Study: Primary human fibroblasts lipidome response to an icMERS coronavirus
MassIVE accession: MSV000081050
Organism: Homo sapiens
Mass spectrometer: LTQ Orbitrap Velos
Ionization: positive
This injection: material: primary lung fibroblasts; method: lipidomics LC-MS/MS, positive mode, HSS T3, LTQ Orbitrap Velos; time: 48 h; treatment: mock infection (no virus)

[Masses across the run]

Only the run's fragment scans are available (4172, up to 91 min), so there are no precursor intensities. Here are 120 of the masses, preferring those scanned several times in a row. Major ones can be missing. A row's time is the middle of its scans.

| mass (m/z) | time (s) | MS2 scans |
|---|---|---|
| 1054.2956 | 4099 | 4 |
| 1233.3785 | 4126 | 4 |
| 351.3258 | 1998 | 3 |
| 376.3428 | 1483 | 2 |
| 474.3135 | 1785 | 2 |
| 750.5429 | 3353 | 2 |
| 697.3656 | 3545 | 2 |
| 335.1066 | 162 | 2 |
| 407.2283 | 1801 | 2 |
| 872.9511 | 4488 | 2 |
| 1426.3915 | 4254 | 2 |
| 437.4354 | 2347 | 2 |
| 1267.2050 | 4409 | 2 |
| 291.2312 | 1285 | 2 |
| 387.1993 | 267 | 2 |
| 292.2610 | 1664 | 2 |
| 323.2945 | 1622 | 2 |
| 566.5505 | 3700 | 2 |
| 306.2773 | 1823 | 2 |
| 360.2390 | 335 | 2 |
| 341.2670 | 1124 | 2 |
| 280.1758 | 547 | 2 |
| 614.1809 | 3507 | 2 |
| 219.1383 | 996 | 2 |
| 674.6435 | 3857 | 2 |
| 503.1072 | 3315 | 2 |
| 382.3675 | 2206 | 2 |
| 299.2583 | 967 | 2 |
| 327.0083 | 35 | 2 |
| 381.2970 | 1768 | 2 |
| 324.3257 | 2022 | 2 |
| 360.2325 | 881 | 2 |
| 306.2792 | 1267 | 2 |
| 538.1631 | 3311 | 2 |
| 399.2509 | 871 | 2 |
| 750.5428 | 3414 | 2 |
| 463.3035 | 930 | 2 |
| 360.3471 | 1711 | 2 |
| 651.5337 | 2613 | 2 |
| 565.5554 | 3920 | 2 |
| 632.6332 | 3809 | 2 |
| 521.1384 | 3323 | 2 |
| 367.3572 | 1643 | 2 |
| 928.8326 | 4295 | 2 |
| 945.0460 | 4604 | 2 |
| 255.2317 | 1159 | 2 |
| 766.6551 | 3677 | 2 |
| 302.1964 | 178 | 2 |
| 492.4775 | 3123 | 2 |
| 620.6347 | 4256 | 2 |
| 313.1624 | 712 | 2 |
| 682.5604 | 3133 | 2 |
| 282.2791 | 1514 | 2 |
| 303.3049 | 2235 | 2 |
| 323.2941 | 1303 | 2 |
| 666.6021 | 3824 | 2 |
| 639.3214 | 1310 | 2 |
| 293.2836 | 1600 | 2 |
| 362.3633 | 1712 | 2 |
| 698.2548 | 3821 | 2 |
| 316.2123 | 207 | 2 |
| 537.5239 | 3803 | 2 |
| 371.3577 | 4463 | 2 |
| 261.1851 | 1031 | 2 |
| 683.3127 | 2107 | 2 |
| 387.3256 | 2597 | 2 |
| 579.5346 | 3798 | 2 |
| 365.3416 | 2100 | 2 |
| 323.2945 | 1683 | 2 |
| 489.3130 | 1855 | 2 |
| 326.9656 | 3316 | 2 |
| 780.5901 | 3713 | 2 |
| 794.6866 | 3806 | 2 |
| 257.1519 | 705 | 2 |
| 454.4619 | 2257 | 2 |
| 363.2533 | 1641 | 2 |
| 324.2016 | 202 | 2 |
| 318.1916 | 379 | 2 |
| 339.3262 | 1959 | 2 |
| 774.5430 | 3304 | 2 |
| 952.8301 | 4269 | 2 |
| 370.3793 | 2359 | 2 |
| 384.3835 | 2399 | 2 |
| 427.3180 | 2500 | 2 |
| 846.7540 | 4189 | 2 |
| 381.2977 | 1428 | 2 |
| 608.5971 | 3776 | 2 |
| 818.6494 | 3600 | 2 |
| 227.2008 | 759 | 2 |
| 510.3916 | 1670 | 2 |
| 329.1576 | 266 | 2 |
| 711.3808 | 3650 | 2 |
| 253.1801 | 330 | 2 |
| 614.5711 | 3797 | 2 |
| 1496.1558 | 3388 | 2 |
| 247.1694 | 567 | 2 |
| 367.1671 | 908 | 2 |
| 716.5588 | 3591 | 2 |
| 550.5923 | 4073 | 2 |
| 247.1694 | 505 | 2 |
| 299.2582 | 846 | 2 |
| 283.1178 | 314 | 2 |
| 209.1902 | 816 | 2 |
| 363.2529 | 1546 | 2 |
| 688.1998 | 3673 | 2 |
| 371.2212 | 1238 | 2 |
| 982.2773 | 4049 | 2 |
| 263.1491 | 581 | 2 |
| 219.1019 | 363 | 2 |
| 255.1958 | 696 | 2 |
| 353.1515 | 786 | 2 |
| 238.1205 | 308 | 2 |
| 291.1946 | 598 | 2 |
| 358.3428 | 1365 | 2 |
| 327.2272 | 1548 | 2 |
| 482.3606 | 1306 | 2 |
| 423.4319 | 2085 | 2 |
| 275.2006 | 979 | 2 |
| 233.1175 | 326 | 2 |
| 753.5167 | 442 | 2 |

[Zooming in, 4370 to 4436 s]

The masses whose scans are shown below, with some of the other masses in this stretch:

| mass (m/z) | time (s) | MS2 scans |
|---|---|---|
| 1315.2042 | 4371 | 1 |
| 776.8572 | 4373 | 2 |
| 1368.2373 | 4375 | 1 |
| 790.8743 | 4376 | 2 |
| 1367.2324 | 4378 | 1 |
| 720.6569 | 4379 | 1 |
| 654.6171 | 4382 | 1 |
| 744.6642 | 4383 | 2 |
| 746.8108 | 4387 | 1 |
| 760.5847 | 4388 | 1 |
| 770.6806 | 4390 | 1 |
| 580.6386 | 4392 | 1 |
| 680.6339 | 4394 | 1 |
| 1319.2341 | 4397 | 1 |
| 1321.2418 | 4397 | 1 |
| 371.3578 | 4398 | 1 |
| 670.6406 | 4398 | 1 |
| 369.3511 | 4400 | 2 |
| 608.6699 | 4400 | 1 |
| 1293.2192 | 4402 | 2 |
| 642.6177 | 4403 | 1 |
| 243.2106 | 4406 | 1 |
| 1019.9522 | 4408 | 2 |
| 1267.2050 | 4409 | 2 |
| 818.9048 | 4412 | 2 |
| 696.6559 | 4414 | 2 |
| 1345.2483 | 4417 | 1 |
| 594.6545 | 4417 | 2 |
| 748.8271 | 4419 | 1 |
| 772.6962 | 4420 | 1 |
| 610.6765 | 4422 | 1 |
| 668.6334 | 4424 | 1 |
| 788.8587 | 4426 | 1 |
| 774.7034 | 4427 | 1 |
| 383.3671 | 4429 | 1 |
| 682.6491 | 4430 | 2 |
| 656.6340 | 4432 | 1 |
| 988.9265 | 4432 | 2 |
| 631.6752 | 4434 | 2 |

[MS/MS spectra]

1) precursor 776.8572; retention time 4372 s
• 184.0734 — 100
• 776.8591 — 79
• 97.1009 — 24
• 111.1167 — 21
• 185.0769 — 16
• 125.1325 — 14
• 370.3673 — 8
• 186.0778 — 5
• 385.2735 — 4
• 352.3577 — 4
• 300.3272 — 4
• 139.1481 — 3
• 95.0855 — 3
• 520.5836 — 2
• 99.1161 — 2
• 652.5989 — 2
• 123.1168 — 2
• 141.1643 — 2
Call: By mass alone: 125.1325 C9H17+, 111.1167 C8H15+, 97.1009 C7H13+.

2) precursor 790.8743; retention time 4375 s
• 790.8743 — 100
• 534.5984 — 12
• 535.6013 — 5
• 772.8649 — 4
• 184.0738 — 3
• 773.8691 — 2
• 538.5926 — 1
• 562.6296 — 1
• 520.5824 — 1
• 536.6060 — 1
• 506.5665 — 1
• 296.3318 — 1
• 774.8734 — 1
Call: [M+H]+ of C54H111NO; a weak lead is N,N-dioctadecyloctadecan-1-amine oxide, CCCCCCCCCCCCCCCCCC[N+]([O-])(CCCCCCCCCCCCCCCCCC)CCCCCCCCCCCCCCCCCC or something close to it.
Peak assignments:
- 790.8743 = precursor
- 772.8649 = C54H110N+ loss of H2O
- 562.6296 = C39H80N+
- 538.5926 = C36H76NO+
- 534.5984 = C37H76N+
- 520.5824 = C36H74N+
- 506.5665 = C35H72N+
- 296.3318 = C20H42N+

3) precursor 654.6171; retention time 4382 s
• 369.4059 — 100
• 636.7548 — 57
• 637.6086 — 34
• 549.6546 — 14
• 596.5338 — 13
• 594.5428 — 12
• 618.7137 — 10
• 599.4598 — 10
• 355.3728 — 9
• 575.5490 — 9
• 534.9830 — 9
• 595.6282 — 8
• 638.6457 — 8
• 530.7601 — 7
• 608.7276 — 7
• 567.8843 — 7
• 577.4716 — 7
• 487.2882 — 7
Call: Tentative composition C44H80NO2+. A better scan would help confirm this.

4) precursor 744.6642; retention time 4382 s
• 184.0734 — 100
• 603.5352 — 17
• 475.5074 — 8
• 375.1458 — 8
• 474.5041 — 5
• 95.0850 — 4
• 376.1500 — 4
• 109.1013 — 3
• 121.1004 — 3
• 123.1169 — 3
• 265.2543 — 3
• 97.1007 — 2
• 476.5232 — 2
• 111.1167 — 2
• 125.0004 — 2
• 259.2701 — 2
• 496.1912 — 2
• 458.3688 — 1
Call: Ranked ion formulas (unconfirmed): C44H91NO5P+ 0.09.

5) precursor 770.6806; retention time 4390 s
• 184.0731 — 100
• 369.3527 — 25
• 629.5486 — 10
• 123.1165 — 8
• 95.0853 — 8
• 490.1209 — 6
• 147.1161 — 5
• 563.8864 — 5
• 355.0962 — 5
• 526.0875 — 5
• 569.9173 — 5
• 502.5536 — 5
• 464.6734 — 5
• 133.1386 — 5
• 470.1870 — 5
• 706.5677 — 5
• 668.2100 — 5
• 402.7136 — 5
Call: By mass alone: 147.1161 C11H15+, 123.1165 C9H15+, 95.0853 C7H11+.

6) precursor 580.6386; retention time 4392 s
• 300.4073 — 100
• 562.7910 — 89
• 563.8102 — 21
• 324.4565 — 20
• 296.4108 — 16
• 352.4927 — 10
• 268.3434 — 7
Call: Ion formula C39H82NO+; adduct and structure open. A better scan would help confirm this.

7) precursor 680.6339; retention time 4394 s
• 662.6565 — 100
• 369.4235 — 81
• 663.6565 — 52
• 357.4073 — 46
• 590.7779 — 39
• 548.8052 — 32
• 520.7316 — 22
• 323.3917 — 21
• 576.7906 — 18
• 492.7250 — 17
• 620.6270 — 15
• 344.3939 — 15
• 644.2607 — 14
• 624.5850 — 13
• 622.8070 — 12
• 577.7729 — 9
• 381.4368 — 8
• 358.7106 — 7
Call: Tentative composition C46H82NO2+. A better scan would help confirm this. Some main peaks are unassigned, so the spectrum may be mixed.

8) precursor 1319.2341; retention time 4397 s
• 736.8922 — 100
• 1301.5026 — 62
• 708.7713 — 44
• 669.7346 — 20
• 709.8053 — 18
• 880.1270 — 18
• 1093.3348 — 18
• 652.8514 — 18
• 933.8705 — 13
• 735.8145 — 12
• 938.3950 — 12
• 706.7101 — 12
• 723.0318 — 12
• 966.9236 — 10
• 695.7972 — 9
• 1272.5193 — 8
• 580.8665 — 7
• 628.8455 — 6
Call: Tentative composition C90H160NO4+. Another ion of the same compound would help confirm this. Some main peaks are unassigned, so the spectrum may be mixed.

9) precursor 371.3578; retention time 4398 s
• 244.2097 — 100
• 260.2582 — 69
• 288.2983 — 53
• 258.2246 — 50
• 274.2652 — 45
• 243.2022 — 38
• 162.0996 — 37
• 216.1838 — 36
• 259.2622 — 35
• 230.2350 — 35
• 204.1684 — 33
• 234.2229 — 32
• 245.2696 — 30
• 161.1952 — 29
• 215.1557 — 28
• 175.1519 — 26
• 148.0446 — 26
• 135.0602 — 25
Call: Tentative composition C27H45+. What was isolated is the M+2 isotope of that ion.

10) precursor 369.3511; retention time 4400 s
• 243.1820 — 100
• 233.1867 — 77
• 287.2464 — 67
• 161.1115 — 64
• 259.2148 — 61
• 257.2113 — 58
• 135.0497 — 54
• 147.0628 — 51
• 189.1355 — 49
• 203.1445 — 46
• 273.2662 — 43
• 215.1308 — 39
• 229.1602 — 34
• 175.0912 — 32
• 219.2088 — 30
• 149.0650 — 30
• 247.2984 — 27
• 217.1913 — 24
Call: Ion formula C27H45+; adduct and structure open. A better scan would help confirm this. Some main peaks are unassigned, so the spectrum may be mixed.

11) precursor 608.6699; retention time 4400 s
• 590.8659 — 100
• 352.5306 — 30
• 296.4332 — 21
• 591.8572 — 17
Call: Tentative composition C41H86NO+. A better scan would help confirm this.

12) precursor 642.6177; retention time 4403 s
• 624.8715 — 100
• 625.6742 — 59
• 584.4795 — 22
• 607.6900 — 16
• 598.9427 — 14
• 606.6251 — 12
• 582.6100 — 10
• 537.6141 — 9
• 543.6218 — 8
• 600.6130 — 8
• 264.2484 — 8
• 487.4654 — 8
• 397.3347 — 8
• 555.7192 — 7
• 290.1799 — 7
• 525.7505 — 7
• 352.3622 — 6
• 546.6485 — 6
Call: Tentative composition C43H80NO2+.

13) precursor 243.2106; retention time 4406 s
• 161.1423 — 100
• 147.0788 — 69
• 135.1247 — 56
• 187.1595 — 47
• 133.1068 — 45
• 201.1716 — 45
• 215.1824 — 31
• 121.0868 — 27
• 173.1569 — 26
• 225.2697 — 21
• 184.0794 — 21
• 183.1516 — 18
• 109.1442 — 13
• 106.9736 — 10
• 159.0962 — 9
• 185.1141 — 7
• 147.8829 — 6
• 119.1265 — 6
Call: Ion formula C18H27+; adduct and structure open. A better scan would help confirm this. Some main peaks are unassigned, so the spectrum may be mixed.

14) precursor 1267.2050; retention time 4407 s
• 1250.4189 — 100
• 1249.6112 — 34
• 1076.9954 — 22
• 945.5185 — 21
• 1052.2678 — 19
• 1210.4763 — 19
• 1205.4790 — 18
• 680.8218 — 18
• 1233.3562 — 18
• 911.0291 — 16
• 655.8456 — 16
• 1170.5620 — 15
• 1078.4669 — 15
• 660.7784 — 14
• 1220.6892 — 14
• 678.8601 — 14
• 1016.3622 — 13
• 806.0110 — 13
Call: Tentative composition C86H156NO4+. Another ion of the same compound would help confirm this. Some main peaks are unassigned, so the spectrum may be mixed.

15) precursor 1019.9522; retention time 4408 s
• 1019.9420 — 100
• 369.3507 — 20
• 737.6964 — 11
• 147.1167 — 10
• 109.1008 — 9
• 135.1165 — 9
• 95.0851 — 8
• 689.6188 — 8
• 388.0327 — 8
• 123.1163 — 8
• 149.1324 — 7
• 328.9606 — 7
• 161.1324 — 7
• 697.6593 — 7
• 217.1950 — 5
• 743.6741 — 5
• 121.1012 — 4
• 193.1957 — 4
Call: Tentative composition C72H123O2+.
Candidates for C72H122O2 [M+H]+, with the chance of each:
- CC(C)CCCC(C)C1CCC2C3CC=C4CC(CCCCCCCCC=CCCCCCCCC(=O)OC5CCC6(C)C(=CCC7C6CCC6(C)C(C(C)CCCC(C)C)CCC76)C5)CCC4(C)C3CCC12C: 0.21
- none of these: 0.79
Peak assignments:
- 1019.9420 = precursor
- 737.6964 = C54H89+
- 369.3507 = C27H45+
- 217.1950 = C16H25+
- 193.1957 = C14H25+
- 161.1324 = C12H17+
- 149.1324 = C11H17+
- 147.1167 = C11H15+
- 135.1165 = C10H15+
- 123.1163 = C9H15+
- 121.1012 = C9H13+
- 109.1008 = C8H13+
- 95.0851 = C7H11+

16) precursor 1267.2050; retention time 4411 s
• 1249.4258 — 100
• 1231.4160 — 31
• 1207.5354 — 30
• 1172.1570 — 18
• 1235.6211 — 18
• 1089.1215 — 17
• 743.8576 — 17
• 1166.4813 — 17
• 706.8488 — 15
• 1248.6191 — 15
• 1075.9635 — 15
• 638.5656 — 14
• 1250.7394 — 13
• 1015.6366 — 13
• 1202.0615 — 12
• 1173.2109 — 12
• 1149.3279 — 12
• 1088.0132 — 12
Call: Tentative composition C86H156NO4+. Another ion of the same compound would help confirm this.

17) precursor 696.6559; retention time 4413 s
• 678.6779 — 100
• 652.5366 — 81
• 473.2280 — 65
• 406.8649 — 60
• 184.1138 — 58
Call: Likely inorganic or metal-containing ion.

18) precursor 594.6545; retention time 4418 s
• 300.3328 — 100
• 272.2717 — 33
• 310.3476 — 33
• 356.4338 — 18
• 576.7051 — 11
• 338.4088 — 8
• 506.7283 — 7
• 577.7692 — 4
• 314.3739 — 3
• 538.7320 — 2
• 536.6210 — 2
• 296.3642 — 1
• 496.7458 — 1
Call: Tentative composition C40H84NO+. Some main peaks are unassigned, so the spectrum may be mixed.

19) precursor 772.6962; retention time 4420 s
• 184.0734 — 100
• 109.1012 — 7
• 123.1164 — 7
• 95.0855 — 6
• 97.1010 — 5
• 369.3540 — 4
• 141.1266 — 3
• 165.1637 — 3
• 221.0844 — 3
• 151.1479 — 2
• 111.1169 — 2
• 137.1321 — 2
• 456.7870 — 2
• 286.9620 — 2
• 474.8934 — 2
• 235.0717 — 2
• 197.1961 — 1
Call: By mass alone: 123.1164 C9H15+, 109.1012 C8H13+, 95.0855 C7H11+.

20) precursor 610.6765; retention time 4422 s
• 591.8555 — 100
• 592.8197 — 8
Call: Likely inorganic or metal-containing ion. A better scan would help confirm this.

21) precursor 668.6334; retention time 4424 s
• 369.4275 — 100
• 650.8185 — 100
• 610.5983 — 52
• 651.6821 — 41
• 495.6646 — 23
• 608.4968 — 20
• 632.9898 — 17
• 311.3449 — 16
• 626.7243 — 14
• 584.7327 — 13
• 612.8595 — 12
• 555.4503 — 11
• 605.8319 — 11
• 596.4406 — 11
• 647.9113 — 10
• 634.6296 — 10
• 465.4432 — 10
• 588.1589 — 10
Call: Tentative composition C45H82NO2+. A better scan would help confirm this. Some main peaks are unassigned, so the spectrum may be mixed.

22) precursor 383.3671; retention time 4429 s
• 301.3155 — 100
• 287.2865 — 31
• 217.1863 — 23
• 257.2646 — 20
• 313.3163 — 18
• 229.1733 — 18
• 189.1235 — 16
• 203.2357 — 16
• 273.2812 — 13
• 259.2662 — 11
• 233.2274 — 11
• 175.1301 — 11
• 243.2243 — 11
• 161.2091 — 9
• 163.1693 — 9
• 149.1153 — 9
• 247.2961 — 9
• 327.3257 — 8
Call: Ion formula C28H47+; adduct and structure open. A better scan would help confirm this. Some main peaks are unassigned, so the spectrum may be mixed.

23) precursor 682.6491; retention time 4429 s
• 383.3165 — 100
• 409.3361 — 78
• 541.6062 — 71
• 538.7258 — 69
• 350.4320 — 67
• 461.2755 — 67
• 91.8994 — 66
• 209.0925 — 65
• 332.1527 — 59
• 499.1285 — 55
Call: Tentative composition C46H84NO2+.

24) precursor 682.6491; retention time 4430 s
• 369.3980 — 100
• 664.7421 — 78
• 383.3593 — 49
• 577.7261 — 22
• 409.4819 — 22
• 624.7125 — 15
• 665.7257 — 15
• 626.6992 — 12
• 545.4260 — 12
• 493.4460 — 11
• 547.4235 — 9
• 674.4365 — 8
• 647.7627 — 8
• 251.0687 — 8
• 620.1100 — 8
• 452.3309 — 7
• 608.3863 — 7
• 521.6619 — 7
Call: Tentative composition C46H84NO2+.

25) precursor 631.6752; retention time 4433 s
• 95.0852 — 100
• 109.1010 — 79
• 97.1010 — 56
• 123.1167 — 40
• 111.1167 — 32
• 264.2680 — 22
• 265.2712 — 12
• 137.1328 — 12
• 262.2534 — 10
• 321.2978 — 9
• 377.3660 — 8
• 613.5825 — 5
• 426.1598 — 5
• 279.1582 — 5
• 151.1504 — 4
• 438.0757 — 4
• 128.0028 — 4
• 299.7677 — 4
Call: Ion C44H87O+, likely [M+H]+ of C44H86O; structure open.
Candidates for C44H86O [M+H]+, with the chance of each:
- CCCCCCCCC=CCCCCCCCCCCCCC(O)CCCCCCCCCCCC=CCCCCCCCC (in silico): 0.08
- CCCCCCCCC=CCCCCCCCCCCCCCC(=O)CCCCCCCCCCCCCCCCCCCC (in silico): 0.03
- none of these: 0.89
Peak assignments:
- 137.1328 = C10H17+
- 123.1167 = C9H15+
- 111.1167 = C8H15+
- 109.1010 = C8H13+
- 97.1010 = C7H13+
- 95.0852 = C7H11+

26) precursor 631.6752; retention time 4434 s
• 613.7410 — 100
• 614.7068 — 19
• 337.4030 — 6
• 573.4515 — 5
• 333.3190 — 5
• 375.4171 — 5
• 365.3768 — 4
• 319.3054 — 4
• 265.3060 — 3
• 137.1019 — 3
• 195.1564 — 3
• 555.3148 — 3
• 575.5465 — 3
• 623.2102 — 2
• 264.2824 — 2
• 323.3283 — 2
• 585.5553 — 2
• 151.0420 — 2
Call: Ion formula C44H87O+; adduct and structure open. A better scan would help confirm this. Some main peaks are unassigned, so the spectrum may be mixed.

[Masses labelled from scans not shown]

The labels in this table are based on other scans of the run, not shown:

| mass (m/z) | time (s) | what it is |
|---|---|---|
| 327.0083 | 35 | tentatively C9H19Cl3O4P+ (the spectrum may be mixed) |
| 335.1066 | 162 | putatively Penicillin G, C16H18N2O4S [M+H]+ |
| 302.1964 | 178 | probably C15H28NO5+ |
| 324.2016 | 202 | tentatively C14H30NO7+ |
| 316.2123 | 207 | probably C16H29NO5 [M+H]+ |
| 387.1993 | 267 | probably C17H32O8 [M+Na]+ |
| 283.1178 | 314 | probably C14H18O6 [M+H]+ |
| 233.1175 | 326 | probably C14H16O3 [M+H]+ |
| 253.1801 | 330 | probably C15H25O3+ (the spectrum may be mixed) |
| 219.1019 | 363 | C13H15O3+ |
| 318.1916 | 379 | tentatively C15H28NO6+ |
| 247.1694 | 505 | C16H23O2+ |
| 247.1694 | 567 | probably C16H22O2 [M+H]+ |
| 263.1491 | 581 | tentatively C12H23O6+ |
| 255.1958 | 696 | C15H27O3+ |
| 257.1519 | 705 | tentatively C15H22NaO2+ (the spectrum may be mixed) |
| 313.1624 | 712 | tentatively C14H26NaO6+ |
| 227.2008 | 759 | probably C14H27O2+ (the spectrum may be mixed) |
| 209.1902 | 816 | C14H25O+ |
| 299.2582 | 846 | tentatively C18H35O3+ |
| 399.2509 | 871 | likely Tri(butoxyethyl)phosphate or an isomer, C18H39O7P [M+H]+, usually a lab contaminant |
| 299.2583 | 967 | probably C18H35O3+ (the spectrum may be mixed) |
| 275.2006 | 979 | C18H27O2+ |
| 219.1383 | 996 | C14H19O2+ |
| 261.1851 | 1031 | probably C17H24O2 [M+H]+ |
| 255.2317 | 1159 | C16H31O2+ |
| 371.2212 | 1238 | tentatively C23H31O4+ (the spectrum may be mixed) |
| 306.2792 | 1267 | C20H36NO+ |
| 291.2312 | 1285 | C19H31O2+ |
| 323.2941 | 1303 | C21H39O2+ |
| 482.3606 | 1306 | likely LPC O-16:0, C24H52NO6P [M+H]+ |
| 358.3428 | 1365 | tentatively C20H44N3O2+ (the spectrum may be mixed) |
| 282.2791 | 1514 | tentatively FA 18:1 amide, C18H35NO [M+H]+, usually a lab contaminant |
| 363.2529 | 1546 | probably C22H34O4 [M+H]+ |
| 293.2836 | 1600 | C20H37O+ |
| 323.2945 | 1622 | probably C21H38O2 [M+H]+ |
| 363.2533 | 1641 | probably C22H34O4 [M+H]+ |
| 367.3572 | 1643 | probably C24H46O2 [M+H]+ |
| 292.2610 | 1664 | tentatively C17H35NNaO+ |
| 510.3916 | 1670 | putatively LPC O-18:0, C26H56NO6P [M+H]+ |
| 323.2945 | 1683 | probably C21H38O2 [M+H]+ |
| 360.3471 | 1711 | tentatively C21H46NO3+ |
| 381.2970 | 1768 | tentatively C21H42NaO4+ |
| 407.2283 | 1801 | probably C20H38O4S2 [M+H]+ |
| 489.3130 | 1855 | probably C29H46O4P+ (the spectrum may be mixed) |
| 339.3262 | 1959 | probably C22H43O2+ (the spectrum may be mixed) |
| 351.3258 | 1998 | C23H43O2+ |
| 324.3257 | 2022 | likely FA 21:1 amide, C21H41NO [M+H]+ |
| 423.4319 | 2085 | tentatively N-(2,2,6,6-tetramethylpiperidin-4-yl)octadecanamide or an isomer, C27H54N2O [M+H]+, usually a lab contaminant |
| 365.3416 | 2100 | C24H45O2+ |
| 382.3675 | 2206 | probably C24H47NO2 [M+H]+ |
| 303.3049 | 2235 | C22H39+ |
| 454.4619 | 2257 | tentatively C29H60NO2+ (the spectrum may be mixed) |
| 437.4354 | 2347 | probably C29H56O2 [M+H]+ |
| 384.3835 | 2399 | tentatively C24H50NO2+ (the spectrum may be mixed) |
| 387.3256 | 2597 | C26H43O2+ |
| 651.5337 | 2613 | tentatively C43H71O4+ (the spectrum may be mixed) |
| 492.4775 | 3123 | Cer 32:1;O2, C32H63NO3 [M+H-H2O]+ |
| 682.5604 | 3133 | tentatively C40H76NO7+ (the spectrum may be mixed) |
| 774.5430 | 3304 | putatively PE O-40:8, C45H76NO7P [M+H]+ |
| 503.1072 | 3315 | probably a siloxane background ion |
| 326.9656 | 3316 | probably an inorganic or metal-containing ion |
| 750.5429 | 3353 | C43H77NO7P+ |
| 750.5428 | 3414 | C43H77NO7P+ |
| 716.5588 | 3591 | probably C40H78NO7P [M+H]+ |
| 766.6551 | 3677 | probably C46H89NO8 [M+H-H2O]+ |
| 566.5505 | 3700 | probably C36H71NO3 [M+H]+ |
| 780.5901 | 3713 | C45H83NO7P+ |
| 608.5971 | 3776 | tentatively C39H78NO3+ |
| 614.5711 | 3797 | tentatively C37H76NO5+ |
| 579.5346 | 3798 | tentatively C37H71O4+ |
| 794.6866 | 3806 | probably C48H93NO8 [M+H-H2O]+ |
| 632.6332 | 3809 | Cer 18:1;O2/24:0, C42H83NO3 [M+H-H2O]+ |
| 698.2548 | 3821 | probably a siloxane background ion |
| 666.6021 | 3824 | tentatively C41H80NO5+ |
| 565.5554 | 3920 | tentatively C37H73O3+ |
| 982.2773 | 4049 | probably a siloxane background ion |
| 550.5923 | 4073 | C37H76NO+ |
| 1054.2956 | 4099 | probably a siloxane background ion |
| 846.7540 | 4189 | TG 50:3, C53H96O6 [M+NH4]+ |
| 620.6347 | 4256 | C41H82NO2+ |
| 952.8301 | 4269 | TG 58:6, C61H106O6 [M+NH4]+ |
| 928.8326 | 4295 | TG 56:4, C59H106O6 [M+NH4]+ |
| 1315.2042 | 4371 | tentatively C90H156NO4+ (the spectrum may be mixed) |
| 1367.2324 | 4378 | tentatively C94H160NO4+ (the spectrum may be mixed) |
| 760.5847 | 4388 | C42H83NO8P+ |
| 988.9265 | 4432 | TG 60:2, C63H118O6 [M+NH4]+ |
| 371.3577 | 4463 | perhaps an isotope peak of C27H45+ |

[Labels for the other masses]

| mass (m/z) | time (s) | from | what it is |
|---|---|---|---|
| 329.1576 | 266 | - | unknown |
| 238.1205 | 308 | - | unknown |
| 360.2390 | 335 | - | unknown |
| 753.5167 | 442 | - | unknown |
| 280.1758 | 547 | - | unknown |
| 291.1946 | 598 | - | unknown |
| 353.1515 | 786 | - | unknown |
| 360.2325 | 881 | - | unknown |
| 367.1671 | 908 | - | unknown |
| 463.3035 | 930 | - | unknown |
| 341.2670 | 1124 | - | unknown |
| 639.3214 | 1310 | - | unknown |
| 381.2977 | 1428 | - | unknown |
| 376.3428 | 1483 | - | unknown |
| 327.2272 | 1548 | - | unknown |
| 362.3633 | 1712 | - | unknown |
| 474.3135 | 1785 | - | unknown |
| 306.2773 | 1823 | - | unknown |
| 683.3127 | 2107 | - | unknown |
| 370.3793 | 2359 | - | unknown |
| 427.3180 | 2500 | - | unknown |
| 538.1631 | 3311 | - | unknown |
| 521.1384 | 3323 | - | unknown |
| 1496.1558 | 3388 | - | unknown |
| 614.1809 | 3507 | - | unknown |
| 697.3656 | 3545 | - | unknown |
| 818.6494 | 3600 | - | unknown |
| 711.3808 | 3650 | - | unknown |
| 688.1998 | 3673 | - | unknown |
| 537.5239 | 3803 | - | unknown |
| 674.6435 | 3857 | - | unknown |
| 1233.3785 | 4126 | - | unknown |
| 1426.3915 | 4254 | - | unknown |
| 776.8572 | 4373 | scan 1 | unknown |
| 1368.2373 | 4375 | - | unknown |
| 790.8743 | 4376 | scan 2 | tentatively N,N-dioctadecyloctadecan-1-amine oxide or an isomer, C54H111NO [M+H]+, usually a lab contaminant |
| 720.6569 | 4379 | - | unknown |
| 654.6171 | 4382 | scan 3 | tentatively C44H80NO2+ |
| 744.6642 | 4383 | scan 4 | unknown |
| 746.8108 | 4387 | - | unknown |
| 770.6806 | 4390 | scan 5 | unknown |
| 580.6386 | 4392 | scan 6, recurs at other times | probably C39H82NO+ (perhaps background, or a peak's tail) |
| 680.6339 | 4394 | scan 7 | tentatively C46H82NO2+ (the spectrum may be mixed) |
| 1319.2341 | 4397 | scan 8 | tentatively C90H160NO4+ (the spectrum may be mixed) |
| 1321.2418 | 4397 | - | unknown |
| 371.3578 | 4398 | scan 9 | perhaps an isotope peak of C27H45+ |
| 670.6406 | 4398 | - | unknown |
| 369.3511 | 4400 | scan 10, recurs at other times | probably C27H45+ (the spectrum may be mixed) (perhaps background, or a peak's tail) |
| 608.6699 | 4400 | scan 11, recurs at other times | tentatively C41H86NO+ (perhaps background, or a peak's tail) |
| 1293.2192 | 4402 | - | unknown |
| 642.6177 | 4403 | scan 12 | tentatively C43H80NO2+ |
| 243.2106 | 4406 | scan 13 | probably C18H27+ (the spectrum may be mixed) |
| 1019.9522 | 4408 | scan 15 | tentatively C72H123O2+ |
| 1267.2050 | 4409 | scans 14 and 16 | tentatively C86H156NO4+ (the spectrum may be mixed) |
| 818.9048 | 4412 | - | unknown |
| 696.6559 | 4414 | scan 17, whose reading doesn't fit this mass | unknown |
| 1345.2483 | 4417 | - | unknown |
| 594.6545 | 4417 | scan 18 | tentatively C40H84NO+ (the spectrum may be mixed) |
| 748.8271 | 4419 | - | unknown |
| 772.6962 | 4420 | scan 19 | unknown |
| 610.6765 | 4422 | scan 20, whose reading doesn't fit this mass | unknown |
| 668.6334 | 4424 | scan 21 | tentatively C45H82NO2+ (the spectrum may be mixed) |
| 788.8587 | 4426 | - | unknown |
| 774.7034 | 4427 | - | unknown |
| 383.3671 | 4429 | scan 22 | probably C28H47+ (the spectrum may be mixed) |
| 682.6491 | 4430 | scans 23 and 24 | tentatively C46H84NO2+ |
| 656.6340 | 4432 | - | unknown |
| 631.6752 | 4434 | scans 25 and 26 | probably C44H86O [M+H]+ |
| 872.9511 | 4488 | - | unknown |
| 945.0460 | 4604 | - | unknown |